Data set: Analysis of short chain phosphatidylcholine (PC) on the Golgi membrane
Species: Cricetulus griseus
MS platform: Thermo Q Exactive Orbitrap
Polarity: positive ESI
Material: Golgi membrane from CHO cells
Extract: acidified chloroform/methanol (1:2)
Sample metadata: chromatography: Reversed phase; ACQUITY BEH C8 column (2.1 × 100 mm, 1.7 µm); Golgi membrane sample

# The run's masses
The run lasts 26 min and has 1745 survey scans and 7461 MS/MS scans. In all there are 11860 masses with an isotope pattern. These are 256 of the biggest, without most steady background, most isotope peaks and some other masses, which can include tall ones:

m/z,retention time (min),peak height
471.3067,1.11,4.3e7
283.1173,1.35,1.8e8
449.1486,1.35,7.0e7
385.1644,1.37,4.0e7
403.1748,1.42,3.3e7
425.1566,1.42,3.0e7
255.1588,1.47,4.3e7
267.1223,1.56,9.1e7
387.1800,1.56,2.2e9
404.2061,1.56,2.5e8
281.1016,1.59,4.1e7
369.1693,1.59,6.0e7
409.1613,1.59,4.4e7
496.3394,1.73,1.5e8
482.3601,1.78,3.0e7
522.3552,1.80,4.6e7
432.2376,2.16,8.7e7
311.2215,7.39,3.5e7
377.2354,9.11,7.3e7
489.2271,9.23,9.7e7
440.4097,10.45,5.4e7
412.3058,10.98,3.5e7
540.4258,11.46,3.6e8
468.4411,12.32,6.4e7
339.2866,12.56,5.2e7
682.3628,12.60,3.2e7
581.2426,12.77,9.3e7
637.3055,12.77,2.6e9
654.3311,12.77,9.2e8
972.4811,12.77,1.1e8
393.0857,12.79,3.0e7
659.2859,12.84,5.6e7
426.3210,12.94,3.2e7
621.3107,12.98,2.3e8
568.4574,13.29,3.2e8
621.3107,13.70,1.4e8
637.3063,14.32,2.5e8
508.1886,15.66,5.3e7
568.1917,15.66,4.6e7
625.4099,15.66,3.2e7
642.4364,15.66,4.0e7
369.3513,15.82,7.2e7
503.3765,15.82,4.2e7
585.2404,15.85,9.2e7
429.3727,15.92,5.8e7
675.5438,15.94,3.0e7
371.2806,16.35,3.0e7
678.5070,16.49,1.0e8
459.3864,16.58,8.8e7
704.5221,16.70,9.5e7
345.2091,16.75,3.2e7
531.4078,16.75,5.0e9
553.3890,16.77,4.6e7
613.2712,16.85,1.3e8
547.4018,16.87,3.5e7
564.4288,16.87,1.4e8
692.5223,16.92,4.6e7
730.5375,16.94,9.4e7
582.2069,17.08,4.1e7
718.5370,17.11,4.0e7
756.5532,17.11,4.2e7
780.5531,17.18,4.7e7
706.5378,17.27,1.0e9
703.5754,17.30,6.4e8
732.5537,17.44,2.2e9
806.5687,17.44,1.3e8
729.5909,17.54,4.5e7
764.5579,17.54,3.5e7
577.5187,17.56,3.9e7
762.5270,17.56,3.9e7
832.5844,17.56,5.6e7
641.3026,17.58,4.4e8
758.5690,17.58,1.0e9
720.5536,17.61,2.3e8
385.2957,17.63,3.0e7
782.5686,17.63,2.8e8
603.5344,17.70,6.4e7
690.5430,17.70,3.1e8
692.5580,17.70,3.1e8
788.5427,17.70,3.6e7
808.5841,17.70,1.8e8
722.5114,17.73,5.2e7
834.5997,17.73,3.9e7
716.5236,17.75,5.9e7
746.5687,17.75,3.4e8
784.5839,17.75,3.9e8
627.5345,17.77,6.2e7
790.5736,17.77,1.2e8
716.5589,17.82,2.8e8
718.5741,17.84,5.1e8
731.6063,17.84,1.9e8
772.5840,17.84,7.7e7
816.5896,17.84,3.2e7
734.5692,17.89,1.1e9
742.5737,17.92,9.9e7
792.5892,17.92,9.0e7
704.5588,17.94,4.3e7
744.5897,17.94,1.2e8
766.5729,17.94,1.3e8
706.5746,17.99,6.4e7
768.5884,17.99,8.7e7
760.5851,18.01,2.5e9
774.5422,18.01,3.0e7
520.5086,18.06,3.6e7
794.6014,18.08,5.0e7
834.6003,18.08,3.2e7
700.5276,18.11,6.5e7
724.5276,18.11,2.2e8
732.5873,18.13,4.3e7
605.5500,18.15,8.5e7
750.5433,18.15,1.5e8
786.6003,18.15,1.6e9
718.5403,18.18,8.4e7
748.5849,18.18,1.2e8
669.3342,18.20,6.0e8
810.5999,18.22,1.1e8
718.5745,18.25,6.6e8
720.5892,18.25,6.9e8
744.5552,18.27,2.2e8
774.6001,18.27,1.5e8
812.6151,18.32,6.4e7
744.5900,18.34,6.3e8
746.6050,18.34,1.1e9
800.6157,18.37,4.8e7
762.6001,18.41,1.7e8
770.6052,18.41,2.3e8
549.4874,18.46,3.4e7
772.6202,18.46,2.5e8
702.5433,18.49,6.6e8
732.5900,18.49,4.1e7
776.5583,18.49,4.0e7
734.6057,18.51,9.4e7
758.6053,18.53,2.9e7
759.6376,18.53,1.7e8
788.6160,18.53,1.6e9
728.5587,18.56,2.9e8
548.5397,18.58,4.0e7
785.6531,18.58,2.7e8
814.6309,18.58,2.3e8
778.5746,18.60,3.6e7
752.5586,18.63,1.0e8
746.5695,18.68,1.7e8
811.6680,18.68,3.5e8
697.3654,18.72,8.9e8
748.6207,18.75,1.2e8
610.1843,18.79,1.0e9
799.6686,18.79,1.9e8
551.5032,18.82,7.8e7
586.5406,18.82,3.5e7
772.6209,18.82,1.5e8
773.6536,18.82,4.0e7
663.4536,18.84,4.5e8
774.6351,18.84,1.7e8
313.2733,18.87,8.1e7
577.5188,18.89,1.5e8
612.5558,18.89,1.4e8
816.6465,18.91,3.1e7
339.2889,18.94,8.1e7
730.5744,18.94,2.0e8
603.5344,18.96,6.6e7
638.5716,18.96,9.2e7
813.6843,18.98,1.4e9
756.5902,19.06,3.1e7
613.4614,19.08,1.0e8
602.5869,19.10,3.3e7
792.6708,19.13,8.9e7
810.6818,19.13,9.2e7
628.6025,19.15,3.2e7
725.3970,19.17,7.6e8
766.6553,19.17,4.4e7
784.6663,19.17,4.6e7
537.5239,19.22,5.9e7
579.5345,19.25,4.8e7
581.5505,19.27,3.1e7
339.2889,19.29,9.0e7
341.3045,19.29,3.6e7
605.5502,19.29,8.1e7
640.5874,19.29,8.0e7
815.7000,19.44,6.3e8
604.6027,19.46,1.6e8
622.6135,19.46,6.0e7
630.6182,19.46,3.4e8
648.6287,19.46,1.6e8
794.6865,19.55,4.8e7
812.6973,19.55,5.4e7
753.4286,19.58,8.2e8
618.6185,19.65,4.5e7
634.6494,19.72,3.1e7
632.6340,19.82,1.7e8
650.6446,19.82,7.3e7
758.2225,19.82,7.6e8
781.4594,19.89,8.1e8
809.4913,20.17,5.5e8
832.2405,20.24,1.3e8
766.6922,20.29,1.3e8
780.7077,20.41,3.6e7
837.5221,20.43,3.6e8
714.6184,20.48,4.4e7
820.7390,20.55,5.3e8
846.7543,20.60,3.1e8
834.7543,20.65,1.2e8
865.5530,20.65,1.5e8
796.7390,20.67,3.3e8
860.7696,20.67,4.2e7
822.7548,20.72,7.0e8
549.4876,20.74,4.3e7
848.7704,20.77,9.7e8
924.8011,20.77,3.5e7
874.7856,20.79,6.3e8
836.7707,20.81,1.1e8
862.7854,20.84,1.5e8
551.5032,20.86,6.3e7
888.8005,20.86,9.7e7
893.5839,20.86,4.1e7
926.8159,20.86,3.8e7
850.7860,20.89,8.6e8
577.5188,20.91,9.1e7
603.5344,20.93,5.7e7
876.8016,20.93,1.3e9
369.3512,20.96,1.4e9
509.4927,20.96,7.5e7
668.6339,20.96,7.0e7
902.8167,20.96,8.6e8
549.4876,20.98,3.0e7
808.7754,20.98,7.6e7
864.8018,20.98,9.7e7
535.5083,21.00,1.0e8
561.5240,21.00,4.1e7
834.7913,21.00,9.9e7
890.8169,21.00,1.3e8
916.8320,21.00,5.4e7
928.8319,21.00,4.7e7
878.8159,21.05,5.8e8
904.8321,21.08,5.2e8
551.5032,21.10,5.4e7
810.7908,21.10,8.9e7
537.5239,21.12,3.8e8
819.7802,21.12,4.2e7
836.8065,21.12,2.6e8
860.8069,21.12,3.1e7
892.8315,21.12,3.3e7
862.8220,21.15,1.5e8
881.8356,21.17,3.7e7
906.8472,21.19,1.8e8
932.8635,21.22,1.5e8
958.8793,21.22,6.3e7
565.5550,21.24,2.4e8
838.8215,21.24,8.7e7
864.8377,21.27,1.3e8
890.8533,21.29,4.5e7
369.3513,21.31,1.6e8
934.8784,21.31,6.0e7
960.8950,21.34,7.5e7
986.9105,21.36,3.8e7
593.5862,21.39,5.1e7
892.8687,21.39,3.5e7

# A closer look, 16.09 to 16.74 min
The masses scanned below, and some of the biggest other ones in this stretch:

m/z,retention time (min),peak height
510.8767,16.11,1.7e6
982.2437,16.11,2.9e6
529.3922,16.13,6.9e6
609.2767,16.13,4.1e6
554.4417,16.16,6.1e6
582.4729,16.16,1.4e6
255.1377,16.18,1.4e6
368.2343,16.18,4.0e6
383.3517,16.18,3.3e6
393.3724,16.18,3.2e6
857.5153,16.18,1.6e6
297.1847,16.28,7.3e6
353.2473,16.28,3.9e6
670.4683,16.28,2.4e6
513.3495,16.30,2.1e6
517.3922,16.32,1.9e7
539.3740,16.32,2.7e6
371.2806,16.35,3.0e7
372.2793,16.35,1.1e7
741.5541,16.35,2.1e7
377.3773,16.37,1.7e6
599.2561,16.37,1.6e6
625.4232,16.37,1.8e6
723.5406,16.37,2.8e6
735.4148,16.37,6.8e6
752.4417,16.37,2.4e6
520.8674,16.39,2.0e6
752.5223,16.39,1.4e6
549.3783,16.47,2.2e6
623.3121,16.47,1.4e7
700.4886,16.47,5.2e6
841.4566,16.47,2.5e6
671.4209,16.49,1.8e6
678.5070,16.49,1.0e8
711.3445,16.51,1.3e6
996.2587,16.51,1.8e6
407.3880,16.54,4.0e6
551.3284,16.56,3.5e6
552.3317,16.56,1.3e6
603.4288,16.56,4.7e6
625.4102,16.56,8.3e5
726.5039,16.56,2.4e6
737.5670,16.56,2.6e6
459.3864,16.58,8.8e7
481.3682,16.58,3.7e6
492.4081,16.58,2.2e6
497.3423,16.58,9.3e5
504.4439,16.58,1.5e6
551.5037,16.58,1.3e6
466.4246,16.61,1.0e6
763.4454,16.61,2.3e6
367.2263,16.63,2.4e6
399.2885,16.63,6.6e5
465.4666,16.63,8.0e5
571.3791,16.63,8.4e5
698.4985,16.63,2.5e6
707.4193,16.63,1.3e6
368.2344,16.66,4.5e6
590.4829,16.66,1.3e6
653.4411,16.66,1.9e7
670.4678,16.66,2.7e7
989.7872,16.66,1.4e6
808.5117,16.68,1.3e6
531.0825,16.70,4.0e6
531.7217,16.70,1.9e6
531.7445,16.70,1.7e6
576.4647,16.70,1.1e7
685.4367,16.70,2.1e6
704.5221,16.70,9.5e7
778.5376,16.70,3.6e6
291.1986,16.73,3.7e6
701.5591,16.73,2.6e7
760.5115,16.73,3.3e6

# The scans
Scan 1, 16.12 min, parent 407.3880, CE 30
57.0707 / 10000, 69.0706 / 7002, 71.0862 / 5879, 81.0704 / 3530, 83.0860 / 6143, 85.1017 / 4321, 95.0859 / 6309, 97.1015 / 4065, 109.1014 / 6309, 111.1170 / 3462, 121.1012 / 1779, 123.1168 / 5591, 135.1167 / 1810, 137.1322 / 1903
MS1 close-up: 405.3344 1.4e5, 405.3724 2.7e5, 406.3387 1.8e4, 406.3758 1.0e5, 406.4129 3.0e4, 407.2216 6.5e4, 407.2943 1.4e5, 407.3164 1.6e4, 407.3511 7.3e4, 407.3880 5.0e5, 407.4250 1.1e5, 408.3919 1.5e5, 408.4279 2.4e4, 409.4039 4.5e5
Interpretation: The ion is C27H51O2+.
Peak assignments: 57.0707: C4H9+; 69.0706: C5H9+; 71.0862: C5H11+; 81.0704: C6H9+; 83.0860: C6H11+; 85.1017: C6H13+; 95.0859: C7H11+; 97.1015: C7H13+; 109.1014: C8H13+; 111.1170: C8H15+; 121.1012: C9H13+; 135.1167: C10H15+; 137.1322: C10H17+

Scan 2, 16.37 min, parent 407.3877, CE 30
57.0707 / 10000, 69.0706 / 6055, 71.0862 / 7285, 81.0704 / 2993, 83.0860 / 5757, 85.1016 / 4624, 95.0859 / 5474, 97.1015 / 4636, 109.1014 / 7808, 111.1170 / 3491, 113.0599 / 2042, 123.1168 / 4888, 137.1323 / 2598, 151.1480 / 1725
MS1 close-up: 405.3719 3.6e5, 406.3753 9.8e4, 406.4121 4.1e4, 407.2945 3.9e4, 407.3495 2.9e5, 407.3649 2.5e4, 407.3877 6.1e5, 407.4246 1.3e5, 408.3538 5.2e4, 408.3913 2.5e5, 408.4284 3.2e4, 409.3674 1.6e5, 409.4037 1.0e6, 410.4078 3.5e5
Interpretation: The ion is C27H51O2+.
Peak assignments: 57.0707: C4H9+; 69.0706: C5H9+; 71.0862: C5H11+; 81.0704: C6H9+; 83.0860: C6H11+; 85.1016: C6H13+; 95.0859: C7H11+; 97.1015: C7H13+; 109.1014: C8H13+; 111.1170: C8H15+; 113.0599: C6H9O2+; 137.1323: C10H17+; 151.1480: C11H19+

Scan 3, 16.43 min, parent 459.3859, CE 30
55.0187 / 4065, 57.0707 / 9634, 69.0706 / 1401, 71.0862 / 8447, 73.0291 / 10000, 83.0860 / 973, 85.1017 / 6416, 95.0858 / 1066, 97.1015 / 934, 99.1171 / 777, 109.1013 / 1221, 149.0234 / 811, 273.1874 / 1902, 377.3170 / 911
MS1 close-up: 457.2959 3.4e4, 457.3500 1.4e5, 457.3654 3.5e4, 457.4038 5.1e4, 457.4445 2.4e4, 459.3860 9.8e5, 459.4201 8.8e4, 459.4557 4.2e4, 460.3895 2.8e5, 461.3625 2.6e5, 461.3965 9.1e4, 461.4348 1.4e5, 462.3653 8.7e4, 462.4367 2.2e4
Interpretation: Fragments with one fitting formula: 109.1013 C8H13+, 99.1171 C7H15+, 97.1015 C7H13+, 95.0858 C7H11+, 85.1017 C6H13+, 83.0860 C6H11+, 73.0291 C3H5O2+, 71.0862 C5H11+, 69.0706 C5H9+.

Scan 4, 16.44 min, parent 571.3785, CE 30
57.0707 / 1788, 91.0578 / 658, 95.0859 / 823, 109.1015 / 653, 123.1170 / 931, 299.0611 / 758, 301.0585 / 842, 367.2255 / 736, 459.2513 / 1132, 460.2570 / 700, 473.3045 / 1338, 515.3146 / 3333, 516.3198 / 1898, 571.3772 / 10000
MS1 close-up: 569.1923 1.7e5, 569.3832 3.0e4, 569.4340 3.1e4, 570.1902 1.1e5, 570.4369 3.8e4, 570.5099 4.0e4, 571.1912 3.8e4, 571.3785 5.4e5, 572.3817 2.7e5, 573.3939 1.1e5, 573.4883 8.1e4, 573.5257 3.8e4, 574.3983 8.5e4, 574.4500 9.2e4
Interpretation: Best ion formula, uncertain: C38H51O4+. This spectrum alone may not be enough to confirm it.
Peak assignments: 57.0707: C4H9+; 95.0859: C7H11+; 109.1015: C8H13+; 473.3045: C32H41O3+ (C6H10O lost); 515.3146: C34H43O4+ (C4H8 lost); 571.3772: C38H51O4+ (precursor)

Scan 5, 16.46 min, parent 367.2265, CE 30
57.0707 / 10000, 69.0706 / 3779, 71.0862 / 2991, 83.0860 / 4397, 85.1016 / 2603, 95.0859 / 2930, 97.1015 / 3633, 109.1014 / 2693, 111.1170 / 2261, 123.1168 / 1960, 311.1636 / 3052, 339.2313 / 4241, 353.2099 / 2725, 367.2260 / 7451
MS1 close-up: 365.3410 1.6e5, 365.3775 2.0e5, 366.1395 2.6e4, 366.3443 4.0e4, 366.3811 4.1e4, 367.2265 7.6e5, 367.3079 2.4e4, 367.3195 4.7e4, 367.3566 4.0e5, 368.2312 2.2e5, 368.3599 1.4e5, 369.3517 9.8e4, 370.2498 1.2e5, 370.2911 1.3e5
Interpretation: C24H31O3+; most likely C24H30O3 as [M+H]+. No structure assigned.
Peak assignments: 57.0707: C4H9+; 69.0706: C5H9+; 71.0862: C5H11+; 83.0860: C6H11+; 85.1016: C6H13+; 95.0859: C7H11+; 97.1015: C7H13+; 109.1014: C8H13+; 111.1170: C8H15+; 311.1636: C20H23O3+ (C4H8 lost); 339.2313: C23H31O2+ (CO lost); 367.2260: C24H31O3+ (precursor)

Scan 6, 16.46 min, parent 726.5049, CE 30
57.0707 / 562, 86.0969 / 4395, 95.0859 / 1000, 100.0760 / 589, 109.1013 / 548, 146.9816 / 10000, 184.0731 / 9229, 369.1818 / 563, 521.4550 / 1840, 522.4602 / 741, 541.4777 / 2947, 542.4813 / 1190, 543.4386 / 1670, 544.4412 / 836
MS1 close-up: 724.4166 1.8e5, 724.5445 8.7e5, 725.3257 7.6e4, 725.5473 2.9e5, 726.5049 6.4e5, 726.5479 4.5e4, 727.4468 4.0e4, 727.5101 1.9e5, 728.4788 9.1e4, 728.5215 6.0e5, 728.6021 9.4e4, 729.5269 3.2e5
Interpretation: The ion is C38H74NNaO8P+.
Peak assignments: 57.0707: C4H9+; 86.0969: C5H12N+; 95.0859: C7H11+; 100.0760: C5H10NO+; 109.1013: C8H13+; 146.9816: C2H5NaO4P+; 521.4550: C31H62NaO4+; 543.4386: C33H60NaO4+ (C5H14NO4P lost)

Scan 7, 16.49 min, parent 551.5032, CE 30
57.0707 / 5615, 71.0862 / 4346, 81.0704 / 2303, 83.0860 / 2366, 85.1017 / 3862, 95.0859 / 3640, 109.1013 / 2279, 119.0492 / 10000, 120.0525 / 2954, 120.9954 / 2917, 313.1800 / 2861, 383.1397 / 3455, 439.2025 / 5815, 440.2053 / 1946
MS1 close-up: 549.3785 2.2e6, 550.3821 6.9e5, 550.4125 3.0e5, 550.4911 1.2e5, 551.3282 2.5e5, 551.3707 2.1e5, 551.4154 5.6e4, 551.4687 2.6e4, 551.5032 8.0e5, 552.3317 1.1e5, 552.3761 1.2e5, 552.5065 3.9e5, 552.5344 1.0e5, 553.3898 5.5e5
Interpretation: Best ion formula, uncertain: C35H67O4+. This spectrum alone may not be enough to confirm it.
Peak assignments: 57.0707: C4H9+; 71.0862: C5H11+; 81.0704: C6H9+; 83.0860: C6H11+; 85.1017: C6H13+; 95.0859: C7H11+; 109.1013: C8H13+; 119.0492: C8H7O+

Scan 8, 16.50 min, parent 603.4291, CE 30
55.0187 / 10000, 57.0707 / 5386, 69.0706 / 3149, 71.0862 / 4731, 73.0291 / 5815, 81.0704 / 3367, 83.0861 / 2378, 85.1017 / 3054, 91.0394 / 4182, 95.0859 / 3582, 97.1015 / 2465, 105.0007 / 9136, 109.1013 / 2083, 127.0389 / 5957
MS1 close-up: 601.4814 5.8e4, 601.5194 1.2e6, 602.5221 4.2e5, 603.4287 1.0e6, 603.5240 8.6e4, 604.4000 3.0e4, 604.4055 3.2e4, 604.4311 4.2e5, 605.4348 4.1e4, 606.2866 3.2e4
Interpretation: Fragments with one fitting formula: 127.0389 C6H7O3+, 109.1013 C8H13+, 97.1015 C7H13+, 95.0859 C7H11+, 91.0394 C3H7O3+, 85.1017 C6H13+, 83.0861 C6H11+, 81.0704 C6H9+, 73.0291 C3H5O2+, 71.0862 C5H11+, 69.0706 C5H9+.

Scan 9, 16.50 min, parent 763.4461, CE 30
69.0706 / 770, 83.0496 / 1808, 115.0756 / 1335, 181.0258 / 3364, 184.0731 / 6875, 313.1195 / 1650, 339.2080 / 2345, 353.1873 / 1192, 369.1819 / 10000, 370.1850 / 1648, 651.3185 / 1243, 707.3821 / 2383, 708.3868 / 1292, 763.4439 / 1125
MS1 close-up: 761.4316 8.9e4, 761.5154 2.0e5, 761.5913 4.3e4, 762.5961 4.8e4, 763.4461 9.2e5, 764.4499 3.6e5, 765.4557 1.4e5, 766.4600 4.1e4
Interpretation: Fragments with one fitting formula: 115.0756 C6H11O2+, 83.0496 C5H7O+, 69.0706 C5H9+.

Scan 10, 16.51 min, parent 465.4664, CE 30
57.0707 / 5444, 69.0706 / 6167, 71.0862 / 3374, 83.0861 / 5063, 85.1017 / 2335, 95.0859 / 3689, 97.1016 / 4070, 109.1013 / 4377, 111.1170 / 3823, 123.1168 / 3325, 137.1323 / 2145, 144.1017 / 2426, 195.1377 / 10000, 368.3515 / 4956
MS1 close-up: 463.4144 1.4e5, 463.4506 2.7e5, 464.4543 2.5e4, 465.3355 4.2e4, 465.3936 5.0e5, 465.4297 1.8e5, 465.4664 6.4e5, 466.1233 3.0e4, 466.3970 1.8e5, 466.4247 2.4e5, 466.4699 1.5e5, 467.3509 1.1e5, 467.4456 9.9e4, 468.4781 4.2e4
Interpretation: Fragments with one fitting formula: 137.1323 C10H17+, 111.1170 C8H15+, 109.1013 C8H13+, 97.1016 C7H13+, 95.0859 C7H11+, 85.1017 C6H13+, 83.0861 C6H11+, 71.0862 C5H11+, 69.0706 C5H9+. The spectrum may be mixed.

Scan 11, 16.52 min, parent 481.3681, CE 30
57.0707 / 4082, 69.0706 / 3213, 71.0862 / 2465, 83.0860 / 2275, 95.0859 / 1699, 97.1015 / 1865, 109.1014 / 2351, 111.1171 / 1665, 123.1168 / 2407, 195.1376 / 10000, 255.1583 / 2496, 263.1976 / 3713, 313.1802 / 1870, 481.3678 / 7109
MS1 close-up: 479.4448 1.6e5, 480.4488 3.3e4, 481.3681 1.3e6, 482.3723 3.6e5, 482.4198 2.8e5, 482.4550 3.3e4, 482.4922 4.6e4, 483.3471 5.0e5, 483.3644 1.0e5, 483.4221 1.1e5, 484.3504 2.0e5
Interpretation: Fragments with one fitting formula: 111.1171 C8H15+, 109.1014 C8H13+, 97.1015 C7H13+, 95.0859 C7H11+, 83.0860 C6H11+, 71.0862 C5H11+, 69.0706 C5H9+.

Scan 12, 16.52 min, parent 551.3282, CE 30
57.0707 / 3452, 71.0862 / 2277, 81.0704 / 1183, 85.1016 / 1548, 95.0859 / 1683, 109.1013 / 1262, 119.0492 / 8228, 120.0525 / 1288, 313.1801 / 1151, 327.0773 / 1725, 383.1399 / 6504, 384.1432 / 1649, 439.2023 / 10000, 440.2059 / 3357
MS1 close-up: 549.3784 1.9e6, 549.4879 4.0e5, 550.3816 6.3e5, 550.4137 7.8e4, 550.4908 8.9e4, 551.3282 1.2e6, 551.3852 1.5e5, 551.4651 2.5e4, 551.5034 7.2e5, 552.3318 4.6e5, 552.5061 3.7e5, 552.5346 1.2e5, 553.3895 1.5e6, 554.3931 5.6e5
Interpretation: Fragments with one fitting formula: 109.1013 C8H13+, 95.0859 C7H11+, 85.1016 C6H13+, 81.0704 C6H9+, 71.0862 C5H11+.

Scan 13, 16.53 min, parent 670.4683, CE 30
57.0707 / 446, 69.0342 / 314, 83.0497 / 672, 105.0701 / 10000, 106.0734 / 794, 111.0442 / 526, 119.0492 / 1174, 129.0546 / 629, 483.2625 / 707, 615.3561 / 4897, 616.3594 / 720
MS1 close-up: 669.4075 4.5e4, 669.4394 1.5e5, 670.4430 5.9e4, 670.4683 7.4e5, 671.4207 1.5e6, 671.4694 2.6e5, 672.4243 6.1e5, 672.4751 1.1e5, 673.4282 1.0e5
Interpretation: Best ion formula, uncertain: C40H64NO7+.
Structure candidates for C40H60O7 [M+NH4]+, most likely first: 38% CCCCCCCCCCCCCCCCCC(=O)OCC(O)C1OC(c2ccc(C)cc2)OC2COC(c3ccc(C)cc3)OC21; 62% none of these
Peak assignments: 57.0707: C4H9+; 83.0497: C5H7O+; 105.0701: C8H9+; 111.0442: C6H7O2+; 119.0492: C8H7O+; 129.0546: C6H9O3+

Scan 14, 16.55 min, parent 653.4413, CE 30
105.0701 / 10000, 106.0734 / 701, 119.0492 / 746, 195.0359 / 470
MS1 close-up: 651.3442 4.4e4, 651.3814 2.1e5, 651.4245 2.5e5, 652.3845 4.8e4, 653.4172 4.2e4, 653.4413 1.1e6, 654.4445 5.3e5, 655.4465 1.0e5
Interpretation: Formula candidates: C32H67N2O7P2+, score 0.09. Fragments with one fitting formula: 105.0701 C8H9+.

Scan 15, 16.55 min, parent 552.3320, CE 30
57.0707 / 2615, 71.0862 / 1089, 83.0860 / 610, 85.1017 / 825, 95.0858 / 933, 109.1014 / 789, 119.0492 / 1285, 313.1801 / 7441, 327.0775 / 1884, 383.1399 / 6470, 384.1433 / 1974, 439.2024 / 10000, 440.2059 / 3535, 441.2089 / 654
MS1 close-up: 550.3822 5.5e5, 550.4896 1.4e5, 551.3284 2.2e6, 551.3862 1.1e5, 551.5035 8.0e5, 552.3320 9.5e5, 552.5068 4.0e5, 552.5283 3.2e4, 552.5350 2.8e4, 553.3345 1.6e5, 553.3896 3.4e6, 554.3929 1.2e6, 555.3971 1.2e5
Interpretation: Fragments with one fitting formula: 109.1014 C8H13+, 95.0858 C7H11+, 85.1017 C6H13+, 83.0860 C6H11+, 71.0862 C5H11+.

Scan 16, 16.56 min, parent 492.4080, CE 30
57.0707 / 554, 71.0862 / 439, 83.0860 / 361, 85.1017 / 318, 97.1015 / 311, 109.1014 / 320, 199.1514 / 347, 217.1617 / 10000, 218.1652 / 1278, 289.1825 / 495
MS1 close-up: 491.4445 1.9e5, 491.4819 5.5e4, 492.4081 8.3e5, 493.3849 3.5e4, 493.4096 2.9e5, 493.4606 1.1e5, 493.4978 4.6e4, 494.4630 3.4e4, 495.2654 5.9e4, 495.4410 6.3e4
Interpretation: Formula candidates: C27H58NO4S+, score 0.14.

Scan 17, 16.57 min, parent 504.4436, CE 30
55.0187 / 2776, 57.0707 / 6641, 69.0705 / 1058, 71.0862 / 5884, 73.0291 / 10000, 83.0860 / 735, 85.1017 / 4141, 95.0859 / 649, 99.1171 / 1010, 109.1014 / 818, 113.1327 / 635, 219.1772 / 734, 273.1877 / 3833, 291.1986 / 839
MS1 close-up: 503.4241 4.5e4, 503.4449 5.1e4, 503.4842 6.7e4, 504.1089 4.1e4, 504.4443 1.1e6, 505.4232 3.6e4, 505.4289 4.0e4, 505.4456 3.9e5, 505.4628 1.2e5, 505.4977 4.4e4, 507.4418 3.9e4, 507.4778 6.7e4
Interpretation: Fragments with one fitting formula: 113.1327 C8H17+, 109.1014 C8H13+, 99.1171 C7H15+, 95.0859 C7H11+, 85.1017 C6H13+, 83.0860 C6H11+, 73.0291 C3H5O2+, 71.0862 C5H11+, 69.0705 C5H9+.

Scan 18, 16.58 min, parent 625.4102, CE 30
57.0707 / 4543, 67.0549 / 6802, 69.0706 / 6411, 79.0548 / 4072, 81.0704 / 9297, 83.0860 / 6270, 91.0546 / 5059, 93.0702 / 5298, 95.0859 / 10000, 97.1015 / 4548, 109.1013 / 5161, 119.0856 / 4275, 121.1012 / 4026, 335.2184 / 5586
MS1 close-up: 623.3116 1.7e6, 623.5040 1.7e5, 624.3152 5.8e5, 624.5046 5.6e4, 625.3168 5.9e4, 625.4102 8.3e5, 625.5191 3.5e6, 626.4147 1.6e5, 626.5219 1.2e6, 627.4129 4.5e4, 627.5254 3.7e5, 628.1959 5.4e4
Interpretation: Fragments with one fitting formula: 121.1012 C9H13+, 119.0856 C9H11+, 109.1013 C8H13+, 97.1015 C7H13+, 95.0859 C7H11+, 93.0702 C7H9+, 91.0546 C7H7+, 83.0860 C6H11+, 81.0704 C6H9+, 79.0548 C6H7+, 69.0706 C5H9+, 67.0549 C5H7+. The spectrum may be mixed.

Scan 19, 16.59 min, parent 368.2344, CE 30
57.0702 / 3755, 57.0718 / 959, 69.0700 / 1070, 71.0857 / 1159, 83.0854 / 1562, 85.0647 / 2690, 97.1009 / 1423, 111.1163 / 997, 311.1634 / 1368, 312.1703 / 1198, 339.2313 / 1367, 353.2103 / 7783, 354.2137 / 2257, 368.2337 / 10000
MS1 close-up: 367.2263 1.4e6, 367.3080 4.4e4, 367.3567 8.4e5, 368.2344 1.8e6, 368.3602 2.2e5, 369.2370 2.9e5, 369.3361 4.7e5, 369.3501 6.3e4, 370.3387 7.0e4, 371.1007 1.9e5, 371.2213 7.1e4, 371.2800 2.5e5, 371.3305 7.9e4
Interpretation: Fragments with one fitting formula: 97.1009 C7H13+, 85.0647 C5H9O+, 83.0854 C6H11+, 71.0857 C5H11+, 69.0700 C5H9+, 57.0702 C4H9+.

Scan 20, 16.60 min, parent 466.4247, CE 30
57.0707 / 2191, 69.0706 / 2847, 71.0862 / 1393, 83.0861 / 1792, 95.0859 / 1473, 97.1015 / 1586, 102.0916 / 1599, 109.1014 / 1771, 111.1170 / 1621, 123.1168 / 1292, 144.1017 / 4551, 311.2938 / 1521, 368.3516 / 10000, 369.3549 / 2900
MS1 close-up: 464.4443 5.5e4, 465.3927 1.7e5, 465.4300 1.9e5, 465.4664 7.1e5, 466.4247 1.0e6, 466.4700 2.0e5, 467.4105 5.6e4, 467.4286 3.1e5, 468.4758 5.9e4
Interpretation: Fragments with one fitting formula: 111.1170 C8H15+, 109.1014 C8H13+, 102.0916 C5H12NO+, 97.1015 C7H13+, 95.0859 C7H11+, 83.0861 C6H11+, 71.0862 C5H11+, 69.0706 C5H9+.

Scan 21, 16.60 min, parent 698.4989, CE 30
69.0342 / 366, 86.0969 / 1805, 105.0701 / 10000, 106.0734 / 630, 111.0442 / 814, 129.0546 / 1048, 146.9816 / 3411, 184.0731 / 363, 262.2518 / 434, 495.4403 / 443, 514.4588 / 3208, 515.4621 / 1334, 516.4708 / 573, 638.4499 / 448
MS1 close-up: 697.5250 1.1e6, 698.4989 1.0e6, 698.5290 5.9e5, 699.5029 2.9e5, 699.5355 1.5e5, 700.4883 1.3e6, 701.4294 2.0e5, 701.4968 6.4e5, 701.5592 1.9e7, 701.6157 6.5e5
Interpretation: Fragments with one fitting formula: 129.0546 C6H9O3+, 111.0442 C6H7O2+, 105.0701 C8H9+, 86.0969 C5H12N+.

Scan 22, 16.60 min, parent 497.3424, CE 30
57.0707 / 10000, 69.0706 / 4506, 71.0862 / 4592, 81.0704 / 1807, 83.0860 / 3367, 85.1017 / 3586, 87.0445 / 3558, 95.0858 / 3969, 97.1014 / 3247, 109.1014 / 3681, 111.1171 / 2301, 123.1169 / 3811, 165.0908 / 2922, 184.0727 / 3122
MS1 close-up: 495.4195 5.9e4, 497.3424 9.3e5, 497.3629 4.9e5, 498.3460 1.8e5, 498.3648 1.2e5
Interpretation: Fragments with one fitting formula: 111.1171 C8H15+, 109.1014 C8H13+, 97.1014 C7H13+, 95.0858 C7H11+, 87.0445 C4H7O2+, 85.1017 C6H13+, 83.0860 C6H11+, 81.0704 C6H9+, 71.0862 C5H11+, 69.0706 C5H9+.

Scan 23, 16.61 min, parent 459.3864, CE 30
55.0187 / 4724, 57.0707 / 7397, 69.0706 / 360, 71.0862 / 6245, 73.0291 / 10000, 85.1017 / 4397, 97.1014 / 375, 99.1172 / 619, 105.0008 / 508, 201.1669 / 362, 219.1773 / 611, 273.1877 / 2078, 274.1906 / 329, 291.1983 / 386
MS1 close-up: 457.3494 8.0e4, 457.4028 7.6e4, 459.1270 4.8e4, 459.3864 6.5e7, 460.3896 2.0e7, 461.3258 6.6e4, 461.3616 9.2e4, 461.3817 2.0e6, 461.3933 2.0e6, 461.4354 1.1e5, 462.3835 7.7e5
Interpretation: Fragments with one fitting formula: 99.1172 C7H15+, 85.1017 C6H13+, 73.0291 C3H5O2+, 71.0862 C5H11+.

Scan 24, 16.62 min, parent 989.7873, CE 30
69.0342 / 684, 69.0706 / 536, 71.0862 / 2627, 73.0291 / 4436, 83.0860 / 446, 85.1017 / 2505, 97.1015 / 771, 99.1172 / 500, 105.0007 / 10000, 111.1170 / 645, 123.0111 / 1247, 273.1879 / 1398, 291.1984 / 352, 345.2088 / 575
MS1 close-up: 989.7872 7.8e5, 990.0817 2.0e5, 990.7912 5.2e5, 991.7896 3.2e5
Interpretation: Fragments with one fitting formula: 111.1170 C8H15+, 99.1172 C7H15+, 97.1015 C7H13+, 85.1017 C6H13+, 73.0291 C3H5O2+, 71.0862 C5H11+, 69.0706 C5H9+, 69.0342 C4H5O+.

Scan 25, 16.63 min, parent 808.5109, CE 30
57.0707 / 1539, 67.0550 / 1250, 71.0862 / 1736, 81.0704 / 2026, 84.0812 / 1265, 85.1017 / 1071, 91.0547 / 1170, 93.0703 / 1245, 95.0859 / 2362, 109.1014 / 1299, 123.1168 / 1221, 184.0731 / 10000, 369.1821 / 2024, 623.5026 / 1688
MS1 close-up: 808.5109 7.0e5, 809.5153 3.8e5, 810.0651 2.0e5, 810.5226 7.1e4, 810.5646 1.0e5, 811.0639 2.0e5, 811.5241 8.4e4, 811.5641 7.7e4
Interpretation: C44H75NO10P+; most likely C44H74NO10P as [M+H]+. No structure assigned. Likely class: Glycerophospholipids.
Peak assignments: 57.0707: C4H9+; 67.0550: C5H7+; 71.0862: C5H11+; 81.0704: C6H9+; 84.0812: C5H10N+; 85.1017: C6H13+; 91.0547: C7H7+; 93.0703: C7H9+; 95.0859: C7H11+; 109.1014: C8H13+; 184.0731: C5H15NO4P+; 369.1821: C19H30O5P+

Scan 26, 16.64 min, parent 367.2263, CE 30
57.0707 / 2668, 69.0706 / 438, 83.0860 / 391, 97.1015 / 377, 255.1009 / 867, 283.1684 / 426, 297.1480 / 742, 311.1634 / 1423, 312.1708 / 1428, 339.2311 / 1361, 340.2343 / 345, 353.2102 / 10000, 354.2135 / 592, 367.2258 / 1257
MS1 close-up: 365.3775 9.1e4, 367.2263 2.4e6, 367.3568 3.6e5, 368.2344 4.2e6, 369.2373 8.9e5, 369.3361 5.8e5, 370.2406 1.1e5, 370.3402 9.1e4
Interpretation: C24H31O3+; most likely C24H30O3 as [M+H]+. No structure assigned.

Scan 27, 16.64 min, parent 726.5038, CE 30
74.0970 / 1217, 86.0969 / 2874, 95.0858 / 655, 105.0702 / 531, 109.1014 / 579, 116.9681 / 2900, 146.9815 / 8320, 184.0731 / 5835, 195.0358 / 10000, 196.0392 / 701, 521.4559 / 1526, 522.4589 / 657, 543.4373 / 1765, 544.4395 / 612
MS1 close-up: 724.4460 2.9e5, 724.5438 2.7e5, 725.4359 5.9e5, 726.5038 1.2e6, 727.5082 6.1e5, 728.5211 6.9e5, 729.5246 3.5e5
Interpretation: Probably PC 30:1, C38H74NO8P, as [M+Na]+.
Peak assignments: 74.0970: C4H12N+; 86.0969: C5H12N+; 95.0858: C7H11+; 105.0702: C8H9+; 109.1014: C8H13+; 146.9815: C2H5NaO4P+

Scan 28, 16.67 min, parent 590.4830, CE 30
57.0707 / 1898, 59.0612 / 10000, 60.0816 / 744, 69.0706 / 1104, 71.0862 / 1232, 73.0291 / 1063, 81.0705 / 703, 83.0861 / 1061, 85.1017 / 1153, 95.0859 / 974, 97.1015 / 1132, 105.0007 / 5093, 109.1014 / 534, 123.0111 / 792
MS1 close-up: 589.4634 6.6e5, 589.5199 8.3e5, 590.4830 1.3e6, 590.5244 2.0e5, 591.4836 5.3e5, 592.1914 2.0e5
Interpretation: Fragments with one fitting formula: 109.1014 C8H13+, 97.1015 C7H13+, 95.0859 C7H11+, 85.1017 C6H13+, 83.0861 C6H11+, 81.0705 C6H9+, 73.0291 C3H5O2+, 71.0862 C5H11+, 69.0706 C5H9+.

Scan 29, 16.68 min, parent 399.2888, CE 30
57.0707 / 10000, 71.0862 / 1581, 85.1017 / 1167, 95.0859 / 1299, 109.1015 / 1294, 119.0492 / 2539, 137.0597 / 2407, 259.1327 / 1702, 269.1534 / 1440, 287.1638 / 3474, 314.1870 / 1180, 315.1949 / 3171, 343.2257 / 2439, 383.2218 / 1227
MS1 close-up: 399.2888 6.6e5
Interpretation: Best ion formula, uncertain: C26H39O3+.
Peak assignments: 57.0707: C4H9+; 71.0862: C5H11+; 85.1017: C6H13+; 95.0859: C7H11+; 109.1015: C8H13+; 119.0492: C8H7O+; 137.0597: C8H9O2+; 259.1327: C16H19O3+ (C10H20 lost); 269.1534: C18H21O2+ (C8H18O lost); 287.1638: C18H23O3+ (C8H16 lost)

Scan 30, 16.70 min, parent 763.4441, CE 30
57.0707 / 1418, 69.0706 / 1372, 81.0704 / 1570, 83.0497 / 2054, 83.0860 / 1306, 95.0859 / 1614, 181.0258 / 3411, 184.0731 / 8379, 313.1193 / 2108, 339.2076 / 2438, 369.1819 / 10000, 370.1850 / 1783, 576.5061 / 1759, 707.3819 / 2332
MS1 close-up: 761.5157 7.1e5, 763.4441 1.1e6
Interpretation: Mass differences fit C4H8 to 707.3819. Fragments with one fitting formula: 95.0859 C7H11+, 83.0860 C6H11+, 83.0497 C5H7O+, 81.0704 C6H9+, 69.0706 C5H9+.

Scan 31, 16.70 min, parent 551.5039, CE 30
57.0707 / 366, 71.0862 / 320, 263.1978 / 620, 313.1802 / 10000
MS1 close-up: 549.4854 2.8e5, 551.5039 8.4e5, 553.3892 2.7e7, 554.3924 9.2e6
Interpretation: Best ion formula, uncertain: C35H67O4+. This spectrum alone may not be enough to confirm it. Some main peaks are unassigned, so the spectrum may be mixed.

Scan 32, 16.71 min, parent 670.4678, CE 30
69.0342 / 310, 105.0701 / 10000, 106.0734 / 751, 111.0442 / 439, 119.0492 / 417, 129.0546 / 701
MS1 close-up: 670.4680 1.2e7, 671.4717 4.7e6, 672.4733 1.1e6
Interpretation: Fragments with one fitting formula: 129.0546 C6H9O3+, 105.0701 C8H9+.

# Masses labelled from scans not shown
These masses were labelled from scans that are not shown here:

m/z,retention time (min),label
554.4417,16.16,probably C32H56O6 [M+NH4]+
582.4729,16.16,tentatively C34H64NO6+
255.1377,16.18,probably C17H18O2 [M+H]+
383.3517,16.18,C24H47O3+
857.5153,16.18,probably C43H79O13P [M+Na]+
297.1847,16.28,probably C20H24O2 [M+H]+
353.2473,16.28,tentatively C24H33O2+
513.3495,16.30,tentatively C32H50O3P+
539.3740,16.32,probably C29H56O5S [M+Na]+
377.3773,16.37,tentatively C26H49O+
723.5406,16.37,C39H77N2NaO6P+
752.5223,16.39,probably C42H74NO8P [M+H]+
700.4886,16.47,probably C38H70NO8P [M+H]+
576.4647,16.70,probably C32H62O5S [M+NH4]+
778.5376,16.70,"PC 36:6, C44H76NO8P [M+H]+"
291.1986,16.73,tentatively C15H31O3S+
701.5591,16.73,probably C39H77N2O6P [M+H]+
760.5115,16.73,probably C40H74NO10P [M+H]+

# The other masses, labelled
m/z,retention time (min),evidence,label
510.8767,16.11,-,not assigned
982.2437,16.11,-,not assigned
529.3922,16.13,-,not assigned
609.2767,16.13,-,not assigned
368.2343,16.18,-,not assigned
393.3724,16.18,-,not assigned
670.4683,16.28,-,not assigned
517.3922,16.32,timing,probably [M+H]+ of the molecule that gives 539.3740 (C29H56O5S)
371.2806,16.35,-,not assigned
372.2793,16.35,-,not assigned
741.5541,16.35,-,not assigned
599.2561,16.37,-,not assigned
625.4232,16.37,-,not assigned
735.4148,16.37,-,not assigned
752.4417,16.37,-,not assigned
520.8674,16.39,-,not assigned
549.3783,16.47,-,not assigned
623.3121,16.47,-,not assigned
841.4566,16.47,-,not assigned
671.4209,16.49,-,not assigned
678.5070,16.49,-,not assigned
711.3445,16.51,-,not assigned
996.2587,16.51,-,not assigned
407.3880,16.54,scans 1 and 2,C27H51O2+
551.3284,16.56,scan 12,not assigned
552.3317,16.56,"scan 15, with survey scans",probably an isotope peak of 551.3284
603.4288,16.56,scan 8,not assigned
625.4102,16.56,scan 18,not assigned
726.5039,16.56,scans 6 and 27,"likely PC 30:1, C38H74NO8P [M+Na]+"
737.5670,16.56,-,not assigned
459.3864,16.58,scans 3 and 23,not assigned
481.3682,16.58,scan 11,not assigned
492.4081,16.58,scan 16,not assigned
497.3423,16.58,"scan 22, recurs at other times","not assigned (perhaps background, or a peak's tail)"
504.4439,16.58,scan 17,not assigned
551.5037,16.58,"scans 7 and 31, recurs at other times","tentatively C35H67O4+ (perhaps background, or a peak's tail)"
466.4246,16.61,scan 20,not assigned
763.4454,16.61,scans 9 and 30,not assigned
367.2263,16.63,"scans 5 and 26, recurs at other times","probably C24H30O3 [M+H]+ (perhaps background, or a peak's tail)"
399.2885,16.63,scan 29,tentatively C26H39O3+
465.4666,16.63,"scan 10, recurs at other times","not assigned (perhaps background, or a peak's tail)"
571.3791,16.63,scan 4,tentatively C38H51O4+
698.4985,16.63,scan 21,not assigned
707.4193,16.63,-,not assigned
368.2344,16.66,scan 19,not assigned
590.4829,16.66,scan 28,not assigned
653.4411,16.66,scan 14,not assigned
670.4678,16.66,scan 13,tentatively C40H64NO7+
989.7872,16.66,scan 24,not assigned
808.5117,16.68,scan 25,probably C44H74NO10P [M+H]+
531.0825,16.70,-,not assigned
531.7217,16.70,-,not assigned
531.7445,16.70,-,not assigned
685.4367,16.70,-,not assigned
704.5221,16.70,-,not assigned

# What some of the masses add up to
- At 16.32 min, 2 masses probably come from one molecule, C29H56O5S: 539.3740 [M+Na]+ and 517.3922 [M+H]+.